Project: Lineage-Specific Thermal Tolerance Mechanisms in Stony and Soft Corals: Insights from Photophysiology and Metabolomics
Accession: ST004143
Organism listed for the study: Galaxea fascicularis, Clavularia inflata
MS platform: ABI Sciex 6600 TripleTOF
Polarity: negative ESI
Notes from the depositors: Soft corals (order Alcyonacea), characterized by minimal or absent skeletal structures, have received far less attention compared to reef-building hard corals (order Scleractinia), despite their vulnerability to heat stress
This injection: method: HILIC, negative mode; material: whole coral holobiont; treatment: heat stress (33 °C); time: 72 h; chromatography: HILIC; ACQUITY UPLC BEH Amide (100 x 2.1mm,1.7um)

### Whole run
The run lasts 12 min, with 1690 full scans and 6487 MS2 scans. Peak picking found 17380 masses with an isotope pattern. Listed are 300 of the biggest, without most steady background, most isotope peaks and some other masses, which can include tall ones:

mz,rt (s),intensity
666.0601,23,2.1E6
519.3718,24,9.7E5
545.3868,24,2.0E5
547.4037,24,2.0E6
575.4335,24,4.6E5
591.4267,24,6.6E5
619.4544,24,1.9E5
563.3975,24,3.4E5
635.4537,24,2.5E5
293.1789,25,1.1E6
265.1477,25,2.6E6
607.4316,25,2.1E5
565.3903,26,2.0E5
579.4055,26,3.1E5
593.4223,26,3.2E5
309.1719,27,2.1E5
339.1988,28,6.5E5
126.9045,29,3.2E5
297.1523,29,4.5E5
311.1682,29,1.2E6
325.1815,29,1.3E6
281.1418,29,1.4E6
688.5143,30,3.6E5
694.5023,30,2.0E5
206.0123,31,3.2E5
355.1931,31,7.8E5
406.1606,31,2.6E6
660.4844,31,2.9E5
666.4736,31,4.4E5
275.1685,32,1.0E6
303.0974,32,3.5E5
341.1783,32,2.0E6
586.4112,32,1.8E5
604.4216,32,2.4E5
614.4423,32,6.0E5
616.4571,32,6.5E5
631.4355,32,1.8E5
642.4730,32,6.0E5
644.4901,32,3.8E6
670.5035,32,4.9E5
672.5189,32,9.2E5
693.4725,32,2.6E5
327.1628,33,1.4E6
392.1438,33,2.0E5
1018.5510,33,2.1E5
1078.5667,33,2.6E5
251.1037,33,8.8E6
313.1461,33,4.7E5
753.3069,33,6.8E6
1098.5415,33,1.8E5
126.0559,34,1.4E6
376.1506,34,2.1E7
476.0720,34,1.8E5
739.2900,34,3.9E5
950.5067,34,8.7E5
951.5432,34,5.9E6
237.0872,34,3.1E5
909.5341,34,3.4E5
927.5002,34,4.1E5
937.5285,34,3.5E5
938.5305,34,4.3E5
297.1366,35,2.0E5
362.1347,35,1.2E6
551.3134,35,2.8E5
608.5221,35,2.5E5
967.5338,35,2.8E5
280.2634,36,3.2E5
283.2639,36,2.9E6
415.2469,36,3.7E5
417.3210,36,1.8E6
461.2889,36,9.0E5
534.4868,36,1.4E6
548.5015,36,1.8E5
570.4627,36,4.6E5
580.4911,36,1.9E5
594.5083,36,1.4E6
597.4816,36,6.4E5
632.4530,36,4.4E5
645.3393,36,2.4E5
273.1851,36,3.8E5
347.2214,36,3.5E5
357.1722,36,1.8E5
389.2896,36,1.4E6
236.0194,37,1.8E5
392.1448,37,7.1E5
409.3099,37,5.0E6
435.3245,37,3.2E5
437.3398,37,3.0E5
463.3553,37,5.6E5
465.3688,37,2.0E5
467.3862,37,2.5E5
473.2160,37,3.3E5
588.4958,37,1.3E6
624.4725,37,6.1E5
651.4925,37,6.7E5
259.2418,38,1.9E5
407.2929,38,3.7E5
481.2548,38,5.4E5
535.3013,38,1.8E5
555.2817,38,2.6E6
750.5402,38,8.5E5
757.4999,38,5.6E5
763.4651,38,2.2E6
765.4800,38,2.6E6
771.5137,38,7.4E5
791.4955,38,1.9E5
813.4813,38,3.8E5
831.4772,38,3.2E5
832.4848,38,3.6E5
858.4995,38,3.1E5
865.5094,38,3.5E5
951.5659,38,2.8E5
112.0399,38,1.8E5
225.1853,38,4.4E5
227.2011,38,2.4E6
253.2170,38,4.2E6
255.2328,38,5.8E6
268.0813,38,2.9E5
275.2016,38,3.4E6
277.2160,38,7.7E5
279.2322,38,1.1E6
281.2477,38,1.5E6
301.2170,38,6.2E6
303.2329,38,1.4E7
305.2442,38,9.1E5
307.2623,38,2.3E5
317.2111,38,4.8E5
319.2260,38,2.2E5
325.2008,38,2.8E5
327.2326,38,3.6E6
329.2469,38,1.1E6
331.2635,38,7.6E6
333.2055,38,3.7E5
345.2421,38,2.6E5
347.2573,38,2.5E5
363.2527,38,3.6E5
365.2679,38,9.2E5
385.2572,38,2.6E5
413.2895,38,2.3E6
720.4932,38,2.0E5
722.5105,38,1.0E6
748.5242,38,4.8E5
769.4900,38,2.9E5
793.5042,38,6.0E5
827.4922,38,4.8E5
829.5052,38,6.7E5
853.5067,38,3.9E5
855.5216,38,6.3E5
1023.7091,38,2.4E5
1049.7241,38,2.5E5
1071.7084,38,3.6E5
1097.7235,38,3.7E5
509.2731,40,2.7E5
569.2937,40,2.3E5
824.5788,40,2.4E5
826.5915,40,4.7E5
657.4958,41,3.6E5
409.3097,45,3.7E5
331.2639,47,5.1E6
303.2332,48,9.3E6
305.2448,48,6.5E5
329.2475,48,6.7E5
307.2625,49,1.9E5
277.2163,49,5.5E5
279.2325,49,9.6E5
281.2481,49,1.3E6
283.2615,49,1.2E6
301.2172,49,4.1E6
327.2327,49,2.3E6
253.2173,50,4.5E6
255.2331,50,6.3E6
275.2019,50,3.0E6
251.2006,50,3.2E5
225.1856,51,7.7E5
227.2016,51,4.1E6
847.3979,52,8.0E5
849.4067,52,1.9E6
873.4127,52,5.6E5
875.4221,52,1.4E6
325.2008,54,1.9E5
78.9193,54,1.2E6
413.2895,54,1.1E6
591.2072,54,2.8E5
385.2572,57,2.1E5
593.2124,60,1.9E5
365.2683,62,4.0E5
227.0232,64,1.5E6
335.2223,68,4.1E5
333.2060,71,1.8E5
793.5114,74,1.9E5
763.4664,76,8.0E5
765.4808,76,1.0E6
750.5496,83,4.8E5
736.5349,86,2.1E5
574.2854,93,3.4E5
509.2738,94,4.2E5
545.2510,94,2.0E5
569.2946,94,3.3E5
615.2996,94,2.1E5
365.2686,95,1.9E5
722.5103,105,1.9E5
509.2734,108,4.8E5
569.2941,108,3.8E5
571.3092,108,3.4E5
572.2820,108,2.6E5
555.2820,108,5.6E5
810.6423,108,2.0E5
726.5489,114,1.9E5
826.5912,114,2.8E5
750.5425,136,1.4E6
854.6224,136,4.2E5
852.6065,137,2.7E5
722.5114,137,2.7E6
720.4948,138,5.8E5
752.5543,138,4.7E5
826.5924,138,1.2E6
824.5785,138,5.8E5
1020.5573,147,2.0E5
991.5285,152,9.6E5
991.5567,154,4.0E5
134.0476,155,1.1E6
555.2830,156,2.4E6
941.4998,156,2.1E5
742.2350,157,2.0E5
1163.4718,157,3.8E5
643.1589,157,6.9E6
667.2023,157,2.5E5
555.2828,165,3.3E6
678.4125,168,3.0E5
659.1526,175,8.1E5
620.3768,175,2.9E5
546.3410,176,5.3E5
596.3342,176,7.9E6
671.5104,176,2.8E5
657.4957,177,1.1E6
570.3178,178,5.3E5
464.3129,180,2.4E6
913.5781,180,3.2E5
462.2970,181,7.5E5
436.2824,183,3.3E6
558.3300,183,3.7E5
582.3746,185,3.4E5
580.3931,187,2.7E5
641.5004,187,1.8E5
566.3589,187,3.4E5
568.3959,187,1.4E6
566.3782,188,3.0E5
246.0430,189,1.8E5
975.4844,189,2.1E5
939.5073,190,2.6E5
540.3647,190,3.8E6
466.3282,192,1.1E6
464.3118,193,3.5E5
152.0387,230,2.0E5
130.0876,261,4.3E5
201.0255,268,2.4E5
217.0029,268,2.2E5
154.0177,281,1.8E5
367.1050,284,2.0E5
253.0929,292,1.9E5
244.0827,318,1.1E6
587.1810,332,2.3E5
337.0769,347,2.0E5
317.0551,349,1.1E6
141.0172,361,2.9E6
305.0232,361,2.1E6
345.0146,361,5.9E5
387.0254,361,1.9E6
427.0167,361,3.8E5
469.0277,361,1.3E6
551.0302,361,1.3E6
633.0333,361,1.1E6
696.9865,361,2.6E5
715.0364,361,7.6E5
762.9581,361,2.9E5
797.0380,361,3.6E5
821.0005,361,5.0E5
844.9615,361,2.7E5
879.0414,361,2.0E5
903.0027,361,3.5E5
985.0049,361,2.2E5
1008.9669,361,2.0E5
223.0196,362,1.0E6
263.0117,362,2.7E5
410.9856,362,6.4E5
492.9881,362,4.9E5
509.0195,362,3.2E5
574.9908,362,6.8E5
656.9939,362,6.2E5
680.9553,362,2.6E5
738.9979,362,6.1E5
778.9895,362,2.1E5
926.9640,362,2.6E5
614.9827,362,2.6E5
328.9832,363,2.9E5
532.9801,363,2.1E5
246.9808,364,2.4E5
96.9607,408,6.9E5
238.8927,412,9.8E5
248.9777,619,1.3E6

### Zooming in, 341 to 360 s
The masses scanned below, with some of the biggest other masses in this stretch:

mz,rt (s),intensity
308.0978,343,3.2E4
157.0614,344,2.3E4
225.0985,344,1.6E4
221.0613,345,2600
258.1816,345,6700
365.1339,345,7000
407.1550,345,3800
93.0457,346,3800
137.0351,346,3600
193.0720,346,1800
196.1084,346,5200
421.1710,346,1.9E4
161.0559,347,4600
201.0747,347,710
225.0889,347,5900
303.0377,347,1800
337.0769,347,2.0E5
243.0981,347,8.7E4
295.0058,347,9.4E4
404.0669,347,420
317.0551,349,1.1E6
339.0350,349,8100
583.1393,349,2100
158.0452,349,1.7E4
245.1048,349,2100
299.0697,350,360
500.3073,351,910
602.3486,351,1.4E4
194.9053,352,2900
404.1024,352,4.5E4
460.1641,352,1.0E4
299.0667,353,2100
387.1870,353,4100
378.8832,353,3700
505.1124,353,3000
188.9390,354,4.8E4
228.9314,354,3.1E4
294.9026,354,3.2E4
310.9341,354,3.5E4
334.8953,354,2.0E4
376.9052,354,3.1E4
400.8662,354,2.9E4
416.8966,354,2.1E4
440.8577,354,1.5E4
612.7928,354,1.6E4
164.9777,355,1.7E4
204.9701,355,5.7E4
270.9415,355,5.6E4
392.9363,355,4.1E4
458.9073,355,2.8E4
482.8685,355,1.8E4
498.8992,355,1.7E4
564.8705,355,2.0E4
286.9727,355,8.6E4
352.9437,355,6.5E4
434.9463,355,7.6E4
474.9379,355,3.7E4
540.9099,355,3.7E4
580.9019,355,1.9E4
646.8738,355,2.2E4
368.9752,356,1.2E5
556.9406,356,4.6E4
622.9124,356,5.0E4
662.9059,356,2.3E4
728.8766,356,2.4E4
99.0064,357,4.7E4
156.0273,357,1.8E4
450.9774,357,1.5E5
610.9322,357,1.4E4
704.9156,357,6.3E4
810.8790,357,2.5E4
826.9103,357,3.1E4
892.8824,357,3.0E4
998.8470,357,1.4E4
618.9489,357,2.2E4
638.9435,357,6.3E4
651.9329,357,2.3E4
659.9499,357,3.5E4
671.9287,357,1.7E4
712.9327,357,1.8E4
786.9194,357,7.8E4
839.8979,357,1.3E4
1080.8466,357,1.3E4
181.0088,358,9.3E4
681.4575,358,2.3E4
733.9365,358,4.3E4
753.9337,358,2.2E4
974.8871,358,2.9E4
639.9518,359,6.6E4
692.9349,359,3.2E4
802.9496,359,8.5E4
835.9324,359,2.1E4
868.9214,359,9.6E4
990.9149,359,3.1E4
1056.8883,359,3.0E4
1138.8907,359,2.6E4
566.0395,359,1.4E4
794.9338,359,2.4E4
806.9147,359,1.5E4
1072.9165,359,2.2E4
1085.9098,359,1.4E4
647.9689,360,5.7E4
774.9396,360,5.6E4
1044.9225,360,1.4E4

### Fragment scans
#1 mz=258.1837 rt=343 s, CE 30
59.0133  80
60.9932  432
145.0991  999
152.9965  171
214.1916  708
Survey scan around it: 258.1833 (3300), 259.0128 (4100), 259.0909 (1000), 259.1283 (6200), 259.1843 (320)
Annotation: Tentative composition C12H24N3O3-. This scan alone may not settle the call. Estimated probability 0.71.
Peaks:
- m/z 59.0133 C2H3O2-
- m/z 60.9932 CHO3-
- m/z 145.0991 C6H13N2O2-
- m/z 214.1916 C11H24N3O- loss of CO2
Structure candidates for C12H25N3O3 [M-H]-, most likely first:
- 7% CN(C)CCCC(=O)NC(CCCCN)C(=O)O (in silico)
- 4% 2-amino-6-(6-aminohexanoylamino)hexanoic acid, NCCCCCC(=O)NCCCCC(N)C(=O)O
- 89% other

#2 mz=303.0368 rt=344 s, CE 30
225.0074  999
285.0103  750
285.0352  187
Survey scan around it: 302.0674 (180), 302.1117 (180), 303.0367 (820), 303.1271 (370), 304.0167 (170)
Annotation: Tentative composition C8H15O10S-. This ion alone may not settle the call. Estimated probability 0.67.
Peaks:
- m/z 225.0074 C6H9O7S- loss of C2H6O3

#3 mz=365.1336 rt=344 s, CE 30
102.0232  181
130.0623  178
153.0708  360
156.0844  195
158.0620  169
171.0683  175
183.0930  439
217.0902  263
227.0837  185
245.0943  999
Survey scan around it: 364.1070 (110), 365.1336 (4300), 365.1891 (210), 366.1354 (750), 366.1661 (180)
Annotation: [M-H]- of C17H22N2O7; best candidate, uncertain: Tryptophan 2-C-mannoside, NC(Cc1c(C2OC(CO)C(O)C(O)C2O)[nH]c2ccccc12)C(=O)O. Estimated probability 0.59.
Peaks:
- m/z 153.0708 C12H9-
- m/z 158.0620 C10H8NO-
- m/z 183.0930 C12H11N2-
- m/z 227.0837 C13H11N2O2-
- m/z 245.0943 C13H13N2O3-
Structure candidates for C17H22N2O7 [M-H]-, most likely first:
- 59% Tryptophan 2-C-mannoside, NC(Cc1c(C2OC(CO)C(O)C(O)C2O)[nH]c2ccccc12)C(=O)O
- 5% O=C(O)C1Cc2c([nH]c3ccccc23)C(C(O)C(O)C(O)C(O)CO)N1
- 3% NC(Cc1c[nH]c2ccccc12)C(=O)C(O)C(=O)C(O)C(O)C(O)CO
- 33% other

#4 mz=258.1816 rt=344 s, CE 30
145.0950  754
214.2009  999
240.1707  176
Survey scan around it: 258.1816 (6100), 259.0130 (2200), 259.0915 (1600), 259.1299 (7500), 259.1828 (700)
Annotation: Tentative composition C12H24N3O3-. This scan alone may not settle the call. Much of the strong signal is not assigned to this ion.

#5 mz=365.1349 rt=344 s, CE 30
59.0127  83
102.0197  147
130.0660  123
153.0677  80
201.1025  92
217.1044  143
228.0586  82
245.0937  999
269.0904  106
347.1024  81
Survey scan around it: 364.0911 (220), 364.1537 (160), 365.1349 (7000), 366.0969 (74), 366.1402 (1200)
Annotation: C17H21N2O7-; most likely C17H22N2O7 as [M-H]-. No structure assigned. Estimated probability 0.93.
Peaks:
- m/z 59.0127 C2H3O2-
- m/z 102.0197 C3H4NO3-
- m/z 130.0660 C9H8N-
- m/z 153.0677 C7H9N2O2-
- m/z 201.1025 C12H13N2O-
- m/z 245.0937 C13H13N2O3-
Structure candidates for C17H22N2O7 [M-H]-, most likely first:
- 23% Tryptophan 2-C-mannoside, NC(Cc1c(C2OC(CO)C(O)C(O)C2O)[nH]c2ccccc12)C(=O)O
- 6% O=CC(NC(Cc1c[nH]c2ccccc12)C(=O)O)C(O)C(O)C(O)CO (in silico)
- 4% O=C(NCCc1c[nH]c2ccccc12)C(=O)C(O)C(O)C(O)C(O)CO (in silico)
- 67% other

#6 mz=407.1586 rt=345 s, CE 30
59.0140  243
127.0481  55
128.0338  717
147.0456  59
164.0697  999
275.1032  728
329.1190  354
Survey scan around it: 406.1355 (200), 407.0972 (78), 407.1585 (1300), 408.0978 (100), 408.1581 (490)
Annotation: Composition C18H23N4O7-; not identified further. This scan alone may not settle the call. Estimated probability 0.90.
Peaks:
- m/z 59.0140 C2H3O2-
- m/z 147.0456 C9H7O2-
- m/z 275.1032 C14H15N2O4-

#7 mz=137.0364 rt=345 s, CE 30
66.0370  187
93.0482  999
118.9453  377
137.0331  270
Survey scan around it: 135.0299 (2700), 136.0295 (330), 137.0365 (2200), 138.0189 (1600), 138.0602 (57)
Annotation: Composition C6H5N2O2-; not identified further. May be an in-source fragment.

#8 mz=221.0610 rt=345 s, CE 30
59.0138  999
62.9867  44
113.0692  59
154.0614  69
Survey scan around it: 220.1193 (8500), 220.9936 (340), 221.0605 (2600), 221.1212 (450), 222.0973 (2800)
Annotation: Tentative composition C7H13N2O4S-. This scan alone may not settle the call. Estimated probability 0.87.
Peaks:
- m/z 59.0138 C2H3O2-

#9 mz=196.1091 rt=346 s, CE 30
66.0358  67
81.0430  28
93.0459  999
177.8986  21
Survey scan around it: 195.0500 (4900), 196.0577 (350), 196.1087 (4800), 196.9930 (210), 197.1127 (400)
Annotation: C9H14N3O2-; most likely C9H15N3O2 as [M-H]-. No structure assigned. Estimated probability 0.87. Class: Carboxylic acids and derivatives.
Peaks:
- m/z 66.0358 C4H4N-
- m/z 93.0459 C5H5N2-
Structure candidates for C9H15N3O2 [M-H]-, most likely first:
- 45% Hercynine, C[N+](C)(C)C(Cc1cnc[nH]1)C(=O)[O-]
- 3% 3-(1H-imidazol-5-yl)-2-(propylamino)propanoic acid, CCCNC(Cc1cnc[nH]1)C(=O)O
- 52% other

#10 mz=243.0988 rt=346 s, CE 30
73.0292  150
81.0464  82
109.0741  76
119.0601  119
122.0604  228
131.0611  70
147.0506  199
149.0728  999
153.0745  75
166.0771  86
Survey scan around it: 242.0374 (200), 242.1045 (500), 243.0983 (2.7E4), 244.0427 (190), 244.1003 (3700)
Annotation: Tentative composition C10H15N2O5-. Estimated probability 0.53.
Peaks:
- m/z 73.0292 C3H5O2-
- m/z 81.0464 C4H5N2-
- m/z 119.0601 C7H7N2-
- m/z 122.0604 C7H8NO-
- m/z 131.0611 C8H7N2-
- m/z 149.0728 C8H9N2O- loss of C2H6O4

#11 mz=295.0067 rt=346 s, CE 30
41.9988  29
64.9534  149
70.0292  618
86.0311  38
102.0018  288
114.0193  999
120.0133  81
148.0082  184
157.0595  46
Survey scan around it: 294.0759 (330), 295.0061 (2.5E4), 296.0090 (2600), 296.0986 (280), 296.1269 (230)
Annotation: C8H11N2O6S2-; most likely C8H12N2O6S2 as [M-H]-. No structure assigned. Estimated probability 0.99. Class: Carboxylic acids and derivatives.
Peaks:
- m/z 64.9534 HS2-
- m/z 70.0292 C3H4NO-
- m/z 102.0018 C3H4NOS-
- m/z 114.0193 C4H4NO3-
- m/z 120.0133 C3H6NO2S-
- m/z 148.0082 C4H6NO3S-
Structure candidates for C8H12N2O6S2 [M-H]-, most likely first:
- 48% O=CNC(CSSCC(NC=O)C(=O)O)C(=O)O
- 12% O=CNC(CSSCC(C=O)NC(=O)O)C(=O)O
- 6% NC(CSSCC(C(=O)O)N(C=O)C=O)C(=O)O
- 34% other

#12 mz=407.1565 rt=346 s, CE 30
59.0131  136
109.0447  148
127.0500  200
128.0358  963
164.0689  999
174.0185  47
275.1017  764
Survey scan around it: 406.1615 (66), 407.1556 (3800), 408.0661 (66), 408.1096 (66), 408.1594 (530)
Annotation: Tentatively Asn-Glu-Phe, NC(=O)CC(N)C(=O)NC(CCC(=O)O)C(=O)NC(Cc1ccccc1)C(=O)O or a related isomer (C18H24N4O7, [M-H]-). This scan alone may not settle the call. Estimated probability 0.52.
Peaks:
- m/z 59.0131 C2H3O2-
- m/z 127.0500 C5H7N2O2-
- m/z 128.0358 C5H6NO3-
Structure candidates for C18H24N4O7 [M-H]-, most likely first:
- 34% Asn-Glu-Phe, NC(=O)CC(N)C(=O)NC(CCC(=O)O)C(=O)NC(Cc1ccccc1)C(=O)O
- 66% other

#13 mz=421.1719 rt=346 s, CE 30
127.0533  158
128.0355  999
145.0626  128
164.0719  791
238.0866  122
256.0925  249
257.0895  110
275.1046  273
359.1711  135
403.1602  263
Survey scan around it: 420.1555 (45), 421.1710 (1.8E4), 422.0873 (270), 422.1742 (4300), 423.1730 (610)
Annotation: Composition C19H25N4O7-; not identified further. Estimated probability 0.99.
Peaks:
- m/z 127.0533 C10H7-
- m/z 128.0355 C5H6NO3-
- m/z 145.0626 C5H9N2O3-
- m/z 164.0719 C9H10NO2-
- m/z 238.0866 C15H12NO2-
- m/z 256.0925 C10H14N3O5-
- m/z 257.0895 C9H13N4O5-
- m/z 275.1046 C14H15N2O4-
- m/z 359.1711 C18H23N4O4- loss of CH2O3
- m/z 403.1602 C19H23N4O6- loss of H2O

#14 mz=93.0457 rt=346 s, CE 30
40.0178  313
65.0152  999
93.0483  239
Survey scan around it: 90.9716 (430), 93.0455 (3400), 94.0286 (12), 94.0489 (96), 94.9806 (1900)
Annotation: Appears at about the same time as scan 9, which has this ion among its fragments, so it may be a piece formed before the scan. Going by this scan only: C5H5N2-; most likely C5H6N2 as [M-H]-. No structure assigned. This scan alone may not settle the call. Estimated probability 0.89.
Peaks:
- m/z 40.0178 C2H2N- loss of C3H3N
- m/z 65.0152 C3HN2- loss of C2H4

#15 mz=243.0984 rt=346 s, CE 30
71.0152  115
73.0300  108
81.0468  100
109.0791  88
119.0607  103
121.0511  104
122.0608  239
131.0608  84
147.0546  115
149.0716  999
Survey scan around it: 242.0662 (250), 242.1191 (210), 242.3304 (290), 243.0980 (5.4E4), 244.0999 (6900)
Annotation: Tentative composition C10H15N2O5-. Estimated probability 0.53.
Peaks:
- m/z 71.0152 C3H3O2-
- m/z 73.0300 C3H5O2-
- m/z 81.0468 C4H5N2-
- m/z 119.0607 C7H7N2-
- m/z 121.0511 C4H9O4-
- m/z 122.0608 C7H8NO-
- m/z 131.0608 C8H7N2-
- m/z 147.0546 C8H7N2O-
- m/z 149.0716 C8H9N2O- loss of C2H6O4

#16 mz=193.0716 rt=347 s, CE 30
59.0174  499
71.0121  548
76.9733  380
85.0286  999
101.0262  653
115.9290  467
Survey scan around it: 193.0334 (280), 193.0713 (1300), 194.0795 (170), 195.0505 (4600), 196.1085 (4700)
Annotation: C7H13O6-; most likely C7H14O6 as [M-H]-. No structure assigned. Much of the strong signal is not assigned to this ion.

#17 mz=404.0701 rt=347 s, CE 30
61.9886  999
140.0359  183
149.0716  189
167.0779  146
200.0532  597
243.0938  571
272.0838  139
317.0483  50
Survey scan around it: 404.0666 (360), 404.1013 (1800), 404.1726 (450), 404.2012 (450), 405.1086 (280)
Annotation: Formula candidates: C21H14N3O4S-, score 0.22; C15H19NO10P-, score 0.12. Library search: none. The spectrum may be mixed.

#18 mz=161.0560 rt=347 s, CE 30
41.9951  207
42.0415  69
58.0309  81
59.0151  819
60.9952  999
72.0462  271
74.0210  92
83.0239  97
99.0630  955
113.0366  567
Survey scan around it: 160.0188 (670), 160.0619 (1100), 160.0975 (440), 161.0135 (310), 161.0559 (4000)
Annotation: Low-mass fragments fit 83.0239 C3H3N2O-, 72.0462 C3H6NO-, 58.0309 C2H4NO-. No formula scored well. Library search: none.

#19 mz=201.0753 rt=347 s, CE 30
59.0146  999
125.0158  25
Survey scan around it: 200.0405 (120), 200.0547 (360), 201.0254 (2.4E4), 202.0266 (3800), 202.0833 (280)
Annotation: Tentative composition C9H13O5-. Estimated probability 0.52. The spectrum may be mixed.
Peaks:
- m/z 59.0146 C2H3O2-

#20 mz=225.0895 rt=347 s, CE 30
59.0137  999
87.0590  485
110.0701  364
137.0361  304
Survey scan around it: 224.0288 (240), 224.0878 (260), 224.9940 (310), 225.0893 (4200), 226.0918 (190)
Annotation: C10H13N2O4-; most likely C10H14N2O4 as [M-H]-. No structure assigned. This scan alone may not settle the call. Estimated probability 0.80.
Peaks:
- m/z 59.0137 C2H3O2-
- m/z 137.0361 C6H5N2O2- loss of C4H8O2
Structure candidates for C10H14N2O4 [M-H]-, most likely first:
- 30% Porphobilinogen, NCc1[nH]cc(CCC(=O)O)c1CC(=O)O
- 70% other

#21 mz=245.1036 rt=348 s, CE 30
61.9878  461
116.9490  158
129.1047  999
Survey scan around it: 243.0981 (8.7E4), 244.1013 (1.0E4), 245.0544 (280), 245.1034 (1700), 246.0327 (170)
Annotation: Tentative composition C11H17O6-. This scan alone may not settle the call. Much of the strong signal is not assigned to this ion.

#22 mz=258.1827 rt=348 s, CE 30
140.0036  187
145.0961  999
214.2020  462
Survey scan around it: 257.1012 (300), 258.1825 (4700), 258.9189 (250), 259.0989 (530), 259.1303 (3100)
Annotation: C12H24N3O3-; most likely C12H25N3O3 as [M-H]-. No structure assigned. Estimated probability 0.93. Class: Carboxylic acids and derivatives. This scan alone may not settle the call.
Peaks:
- m/z 145.0961 C6H13N2O2-
Structure candidates for C12H25N3O3 [M-H]-, most likely first:
- 17% isoleucyl-lysine, CCC(C)C(N)C(=O)NC(CCCCN)C(=O)O
- 10% leucyllysine, CC(C)CC(N)C(=O)NC(CCCCN)C(=O)O
- 3% 2-amino-6-(6-aminohexanoylamino)hexanoic acid, NCCCCCC(=O)NCCCCC(N)C(=O)O
- 70% other

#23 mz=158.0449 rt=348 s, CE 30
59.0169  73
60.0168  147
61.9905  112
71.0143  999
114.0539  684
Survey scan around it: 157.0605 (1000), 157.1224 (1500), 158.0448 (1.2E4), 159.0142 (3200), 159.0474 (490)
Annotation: Tentative composition C6H8NO4-. This scan alone may not settle the call. Estimated probability 0.87.
Peaks:
- m/z 71.0143 C3H3O2- loss of C3H5NO2

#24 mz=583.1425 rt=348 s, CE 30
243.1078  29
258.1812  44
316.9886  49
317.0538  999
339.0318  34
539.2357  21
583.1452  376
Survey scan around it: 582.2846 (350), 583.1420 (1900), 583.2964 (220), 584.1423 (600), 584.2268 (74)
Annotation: Formula candidates: C22H32O16P-, score 0.28. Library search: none.

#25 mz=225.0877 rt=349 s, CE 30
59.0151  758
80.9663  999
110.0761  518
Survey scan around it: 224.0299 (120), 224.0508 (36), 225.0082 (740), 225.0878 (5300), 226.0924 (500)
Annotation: Tentative composition C10H13N2O4-. Much of the strong signal is not assigned to this ion.

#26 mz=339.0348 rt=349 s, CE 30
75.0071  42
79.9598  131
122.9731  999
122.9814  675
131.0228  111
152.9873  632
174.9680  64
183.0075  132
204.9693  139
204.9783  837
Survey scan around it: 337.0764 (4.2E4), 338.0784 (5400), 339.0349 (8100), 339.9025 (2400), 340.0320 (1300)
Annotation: Appears at about the same time as scan 2, and together they fit one molecule, C7H14O8S, as [M+HCOO]- there and [M-H+CH3COONa]- here. That would make the ion C9H16NaO10S-.

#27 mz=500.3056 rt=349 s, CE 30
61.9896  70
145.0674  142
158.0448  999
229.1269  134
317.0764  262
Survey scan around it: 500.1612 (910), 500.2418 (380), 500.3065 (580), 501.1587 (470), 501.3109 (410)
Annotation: No formula scored well. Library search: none. The spectrum may be mixed.

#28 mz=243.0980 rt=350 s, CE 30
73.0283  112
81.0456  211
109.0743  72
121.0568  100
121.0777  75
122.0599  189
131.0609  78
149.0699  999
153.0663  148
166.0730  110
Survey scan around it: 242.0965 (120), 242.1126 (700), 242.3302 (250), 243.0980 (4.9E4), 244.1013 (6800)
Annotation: Tentative composition C10H15N2O5-. Estimated probability 0.53.
Peaks:
- m/z 73.0283 C3H5O2-
- m/z 81.0456 C4H5N2-
- m/z 121.0777 C7H9N2-
- m/z 122.0599 C7H8NO-
- m/z 131.0609 C8H7N2-
- m/z 149.0699 C8H9N2O- loss of C2H6O4
- m/z 153.0663 C7H9N2O2- loss of C3H6O3
- m/z 166.0730 C5H12NO5- loss of C5H3N

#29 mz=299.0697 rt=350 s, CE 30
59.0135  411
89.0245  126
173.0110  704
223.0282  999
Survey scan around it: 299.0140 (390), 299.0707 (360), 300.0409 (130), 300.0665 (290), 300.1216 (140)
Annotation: [M+Na-2H]- of C10H18N2O5S; best candidate, uncertain: gamma-Glutamylmethionine, CSCCC(NC(=O)CCC(N)C(=O)O)C(=O)O. This ion alone may not settle the call. Estimated probability 0.62. The spectrum may be mixed.
Peaks:
- m/z 59.0135 C2H3O2-
- m/z 89.0245 C3H5O3-

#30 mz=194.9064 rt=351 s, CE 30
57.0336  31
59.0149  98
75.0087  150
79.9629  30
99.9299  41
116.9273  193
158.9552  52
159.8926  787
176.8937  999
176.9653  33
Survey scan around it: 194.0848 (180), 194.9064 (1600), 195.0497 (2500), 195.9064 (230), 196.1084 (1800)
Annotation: Reads as inorganic or metal-containing ion. Estimated probability 0.80. The spectrum may be mixed.

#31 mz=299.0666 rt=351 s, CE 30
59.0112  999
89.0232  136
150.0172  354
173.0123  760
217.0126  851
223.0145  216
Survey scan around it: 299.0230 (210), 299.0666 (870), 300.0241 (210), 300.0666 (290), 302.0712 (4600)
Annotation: Tentative composition C10H16N2NaO5S-. This ion alone may not settle the call. Estimated probability 0.70.
Peaks:
- m/z 89.0232 C3H5O3-
- m/z 150.0172 C5H5NNaO3-
- m/z 217.0126 C6H10NaO5S- loss of C4H6N2
- m/z 223.0145 C7H8N2NaO3S- loss of C3H8O2

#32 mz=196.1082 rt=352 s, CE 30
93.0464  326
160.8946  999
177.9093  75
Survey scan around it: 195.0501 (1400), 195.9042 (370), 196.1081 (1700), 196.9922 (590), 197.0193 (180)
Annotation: Composition C9H14N3O2-; not identified further. This scan alone may not settle the call. Much of the strong signal is not assigned to this ion.

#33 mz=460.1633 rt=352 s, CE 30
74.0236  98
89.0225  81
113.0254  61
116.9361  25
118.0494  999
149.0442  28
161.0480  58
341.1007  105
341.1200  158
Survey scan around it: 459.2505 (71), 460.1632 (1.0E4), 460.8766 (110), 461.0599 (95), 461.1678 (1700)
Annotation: Tentative composition C16H30NO14-. Estimated probability 0.57.
Peaks:
- m/z 74.0236 C2H4NO2-
- m/z 89.0225 C3H5O3-
- m/z 113.0254 C5H5O3-
- m/z 118.0494 C4H8NO3-

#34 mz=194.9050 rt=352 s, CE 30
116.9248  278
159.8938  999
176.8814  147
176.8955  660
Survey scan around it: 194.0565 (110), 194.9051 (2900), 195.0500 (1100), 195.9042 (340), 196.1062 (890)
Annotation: Reads as inorganic or metal-containing ion. Estimated probability 0.80.

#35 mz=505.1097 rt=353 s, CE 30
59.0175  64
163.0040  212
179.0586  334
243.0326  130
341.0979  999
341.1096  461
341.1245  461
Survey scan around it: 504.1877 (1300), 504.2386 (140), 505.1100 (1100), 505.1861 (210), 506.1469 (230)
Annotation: Formula candidates: C22H21N2O12-, score 0.19. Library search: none.

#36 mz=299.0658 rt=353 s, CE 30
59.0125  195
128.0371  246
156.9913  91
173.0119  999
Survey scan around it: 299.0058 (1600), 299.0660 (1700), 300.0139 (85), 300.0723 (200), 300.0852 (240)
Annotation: [M+Na-2H]- of C10H18N2O5S; best candidate, uncertain: gamma-Glutamylmethionine, CSCCC(NC(=O)CCC(N)C(=O)O)C(=O)O. This ion alone may not settle the call. Estimated probability 0.62.
Peaks:
- m/z 59.0125 C2H3O2-

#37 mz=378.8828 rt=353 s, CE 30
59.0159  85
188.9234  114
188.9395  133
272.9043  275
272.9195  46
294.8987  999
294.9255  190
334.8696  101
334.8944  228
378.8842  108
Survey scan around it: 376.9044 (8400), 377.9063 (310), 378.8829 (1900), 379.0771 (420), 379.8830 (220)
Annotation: Reads as inorganic or metal-containing ion. This scan alone may not settle the call. Estimated probability 0.78.

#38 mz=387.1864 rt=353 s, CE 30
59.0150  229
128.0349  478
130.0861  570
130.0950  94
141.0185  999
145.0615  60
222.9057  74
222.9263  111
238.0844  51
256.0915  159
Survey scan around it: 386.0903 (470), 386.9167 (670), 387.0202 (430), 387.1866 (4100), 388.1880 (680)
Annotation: Low-mass fragments fit 59.0150 C2H3O2-. Formula candidates: C16H27N4O7-, score 0.26. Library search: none.

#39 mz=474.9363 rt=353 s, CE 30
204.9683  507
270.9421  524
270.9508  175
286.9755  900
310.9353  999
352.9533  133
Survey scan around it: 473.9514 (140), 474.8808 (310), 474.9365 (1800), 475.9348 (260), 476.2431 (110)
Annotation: Reads as inorganic or metal-containing ion. Estimated probability 0.80.

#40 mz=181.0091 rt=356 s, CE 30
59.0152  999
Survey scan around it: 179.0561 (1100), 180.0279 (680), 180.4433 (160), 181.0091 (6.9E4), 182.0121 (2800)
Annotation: Probably not a sample metabolite as such: salt cluster ion, C4H7O5Na2-. This scan alone may not settle the call. Estimated probability 0.95.

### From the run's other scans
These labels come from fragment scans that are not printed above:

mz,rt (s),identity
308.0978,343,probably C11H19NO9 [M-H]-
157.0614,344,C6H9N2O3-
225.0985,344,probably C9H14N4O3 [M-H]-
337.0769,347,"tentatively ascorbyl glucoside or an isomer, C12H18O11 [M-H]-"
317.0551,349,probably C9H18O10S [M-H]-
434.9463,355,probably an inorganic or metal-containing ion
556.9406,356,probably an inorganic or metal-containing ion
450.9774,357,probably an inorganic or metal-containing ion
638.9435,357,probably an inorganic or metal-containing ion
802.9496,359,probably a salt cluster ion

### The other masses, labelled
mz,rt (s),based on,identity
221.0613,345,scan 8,tentatively C7H13N2O4S-
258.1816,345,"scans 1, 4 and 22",probably C12H25N3O3 [M-H]-
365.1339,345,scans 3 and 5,"tentatively Tryptophan 2-C-mannoside, C17H22N2O7 [M-H]-"
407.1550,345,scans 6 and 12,"tentatively Asn-Glu-Phe or an isomer, C18H24N4O7 [M-H]-"
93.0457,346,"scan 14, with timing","C5H5N2-, probably an in-source fragment of the molecule that gives 196.1084 (C9H15N3O2)"
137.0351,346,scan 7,probably C6H5N2O2-
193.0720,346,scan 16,probably C7H14O6 [M-H]- (the spectrum may be mixed)
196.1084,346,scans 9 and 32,probably C9H15N3O2 [M-H]-
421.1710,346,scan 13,C19H25N4O7-
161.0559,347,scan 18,unknown
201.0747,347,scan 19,tentatively C9H13O5- (the spectrum may be mixed)
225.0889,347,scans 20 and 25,probably C10H14N2O4 [M-H]-
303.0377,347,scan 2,tentatively C8H15O10S-
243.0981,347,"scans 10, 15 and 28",tentatively C10H15N2O5-
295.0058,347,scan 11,probably C8H12N2O6S2 [M-H]-
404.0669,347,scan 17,unknown
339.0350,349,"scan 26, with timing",probably [M+Na-2H]- of the molecule that gives 317.0551 (C9H18O10S)
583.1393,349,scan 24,unknown
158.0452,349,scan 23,tentatively C6H8NO4-
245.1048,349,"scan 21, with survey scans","probably an isotope peak of 243.0981, and not the ion that its scan alone suggests"
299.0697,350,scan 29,"tentatively gamma-Glutamylmethionine, C10H18N2O5S [M+Na-2H]- (the spectrum may be mixed)"
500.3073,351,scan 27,unknown
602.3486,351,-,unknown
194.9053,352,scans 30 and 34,probably an inorganic or metal-containing ion
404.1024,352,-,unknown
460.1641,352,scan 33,tentatively C16H30NO14-
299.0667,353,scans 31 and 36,"tentatively gamma-Glutamylmethionine, C10H18N2O5S [M+Na-2H]-"
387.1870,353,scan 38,unknown
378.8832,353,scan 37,probably an inorganic or metal-containing ion
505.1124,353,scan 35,unknown
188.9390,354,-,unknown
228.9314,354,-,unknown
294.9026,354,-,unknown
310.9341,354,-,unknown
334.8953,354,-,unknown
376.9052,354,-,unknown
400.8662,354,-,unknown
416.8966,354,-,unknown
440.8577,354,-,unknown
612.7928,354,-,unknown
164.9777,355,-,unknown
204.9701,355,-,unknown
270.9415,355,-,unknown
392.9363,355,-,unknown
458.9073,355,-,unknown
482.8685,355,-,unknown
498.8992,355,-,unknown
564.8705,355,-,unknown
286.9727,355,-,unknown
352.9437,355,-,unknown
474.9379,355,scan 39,probably an inorganic or metal-containing ion
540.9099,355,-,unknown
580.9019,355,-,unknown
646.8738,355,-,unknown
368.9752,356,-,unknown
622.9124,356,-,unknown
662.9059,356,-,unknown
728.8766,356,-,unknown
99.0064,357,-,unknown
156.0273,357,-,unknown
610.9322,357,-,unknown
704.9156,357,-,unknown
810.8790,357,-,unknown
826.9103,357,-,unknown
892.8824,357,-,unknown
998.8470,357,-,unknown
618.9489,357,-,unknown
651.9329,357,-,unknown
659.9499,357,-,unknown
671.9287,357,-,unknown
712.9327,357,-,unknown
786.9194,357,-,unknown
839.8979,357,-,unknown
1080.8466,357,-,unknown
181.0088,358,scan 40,probably a salt cluster ion
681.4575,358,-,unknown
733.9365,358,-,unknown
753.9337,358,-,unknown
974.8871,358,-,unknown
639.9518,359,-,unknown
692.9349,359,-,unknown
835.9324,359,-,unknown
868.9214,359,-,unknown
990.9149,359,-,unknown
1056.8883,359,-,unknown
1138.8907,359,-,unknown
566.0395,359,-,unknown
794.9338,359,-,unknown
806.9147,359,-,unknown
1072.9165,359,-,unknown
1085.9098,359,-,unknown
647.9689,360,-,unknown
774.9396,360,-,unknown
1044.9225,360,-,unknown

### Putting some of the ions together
- At 346 s, 2 masses probably come from one molecule, C9H15N3O2: 196.1084 [M-H]- and 93.0457 fragment.
- At 349 s, 2 masses probably come from one molecule, C9H18O10S: 317.0551 [M-H]- and 339.0350 [M+Na-2H]-.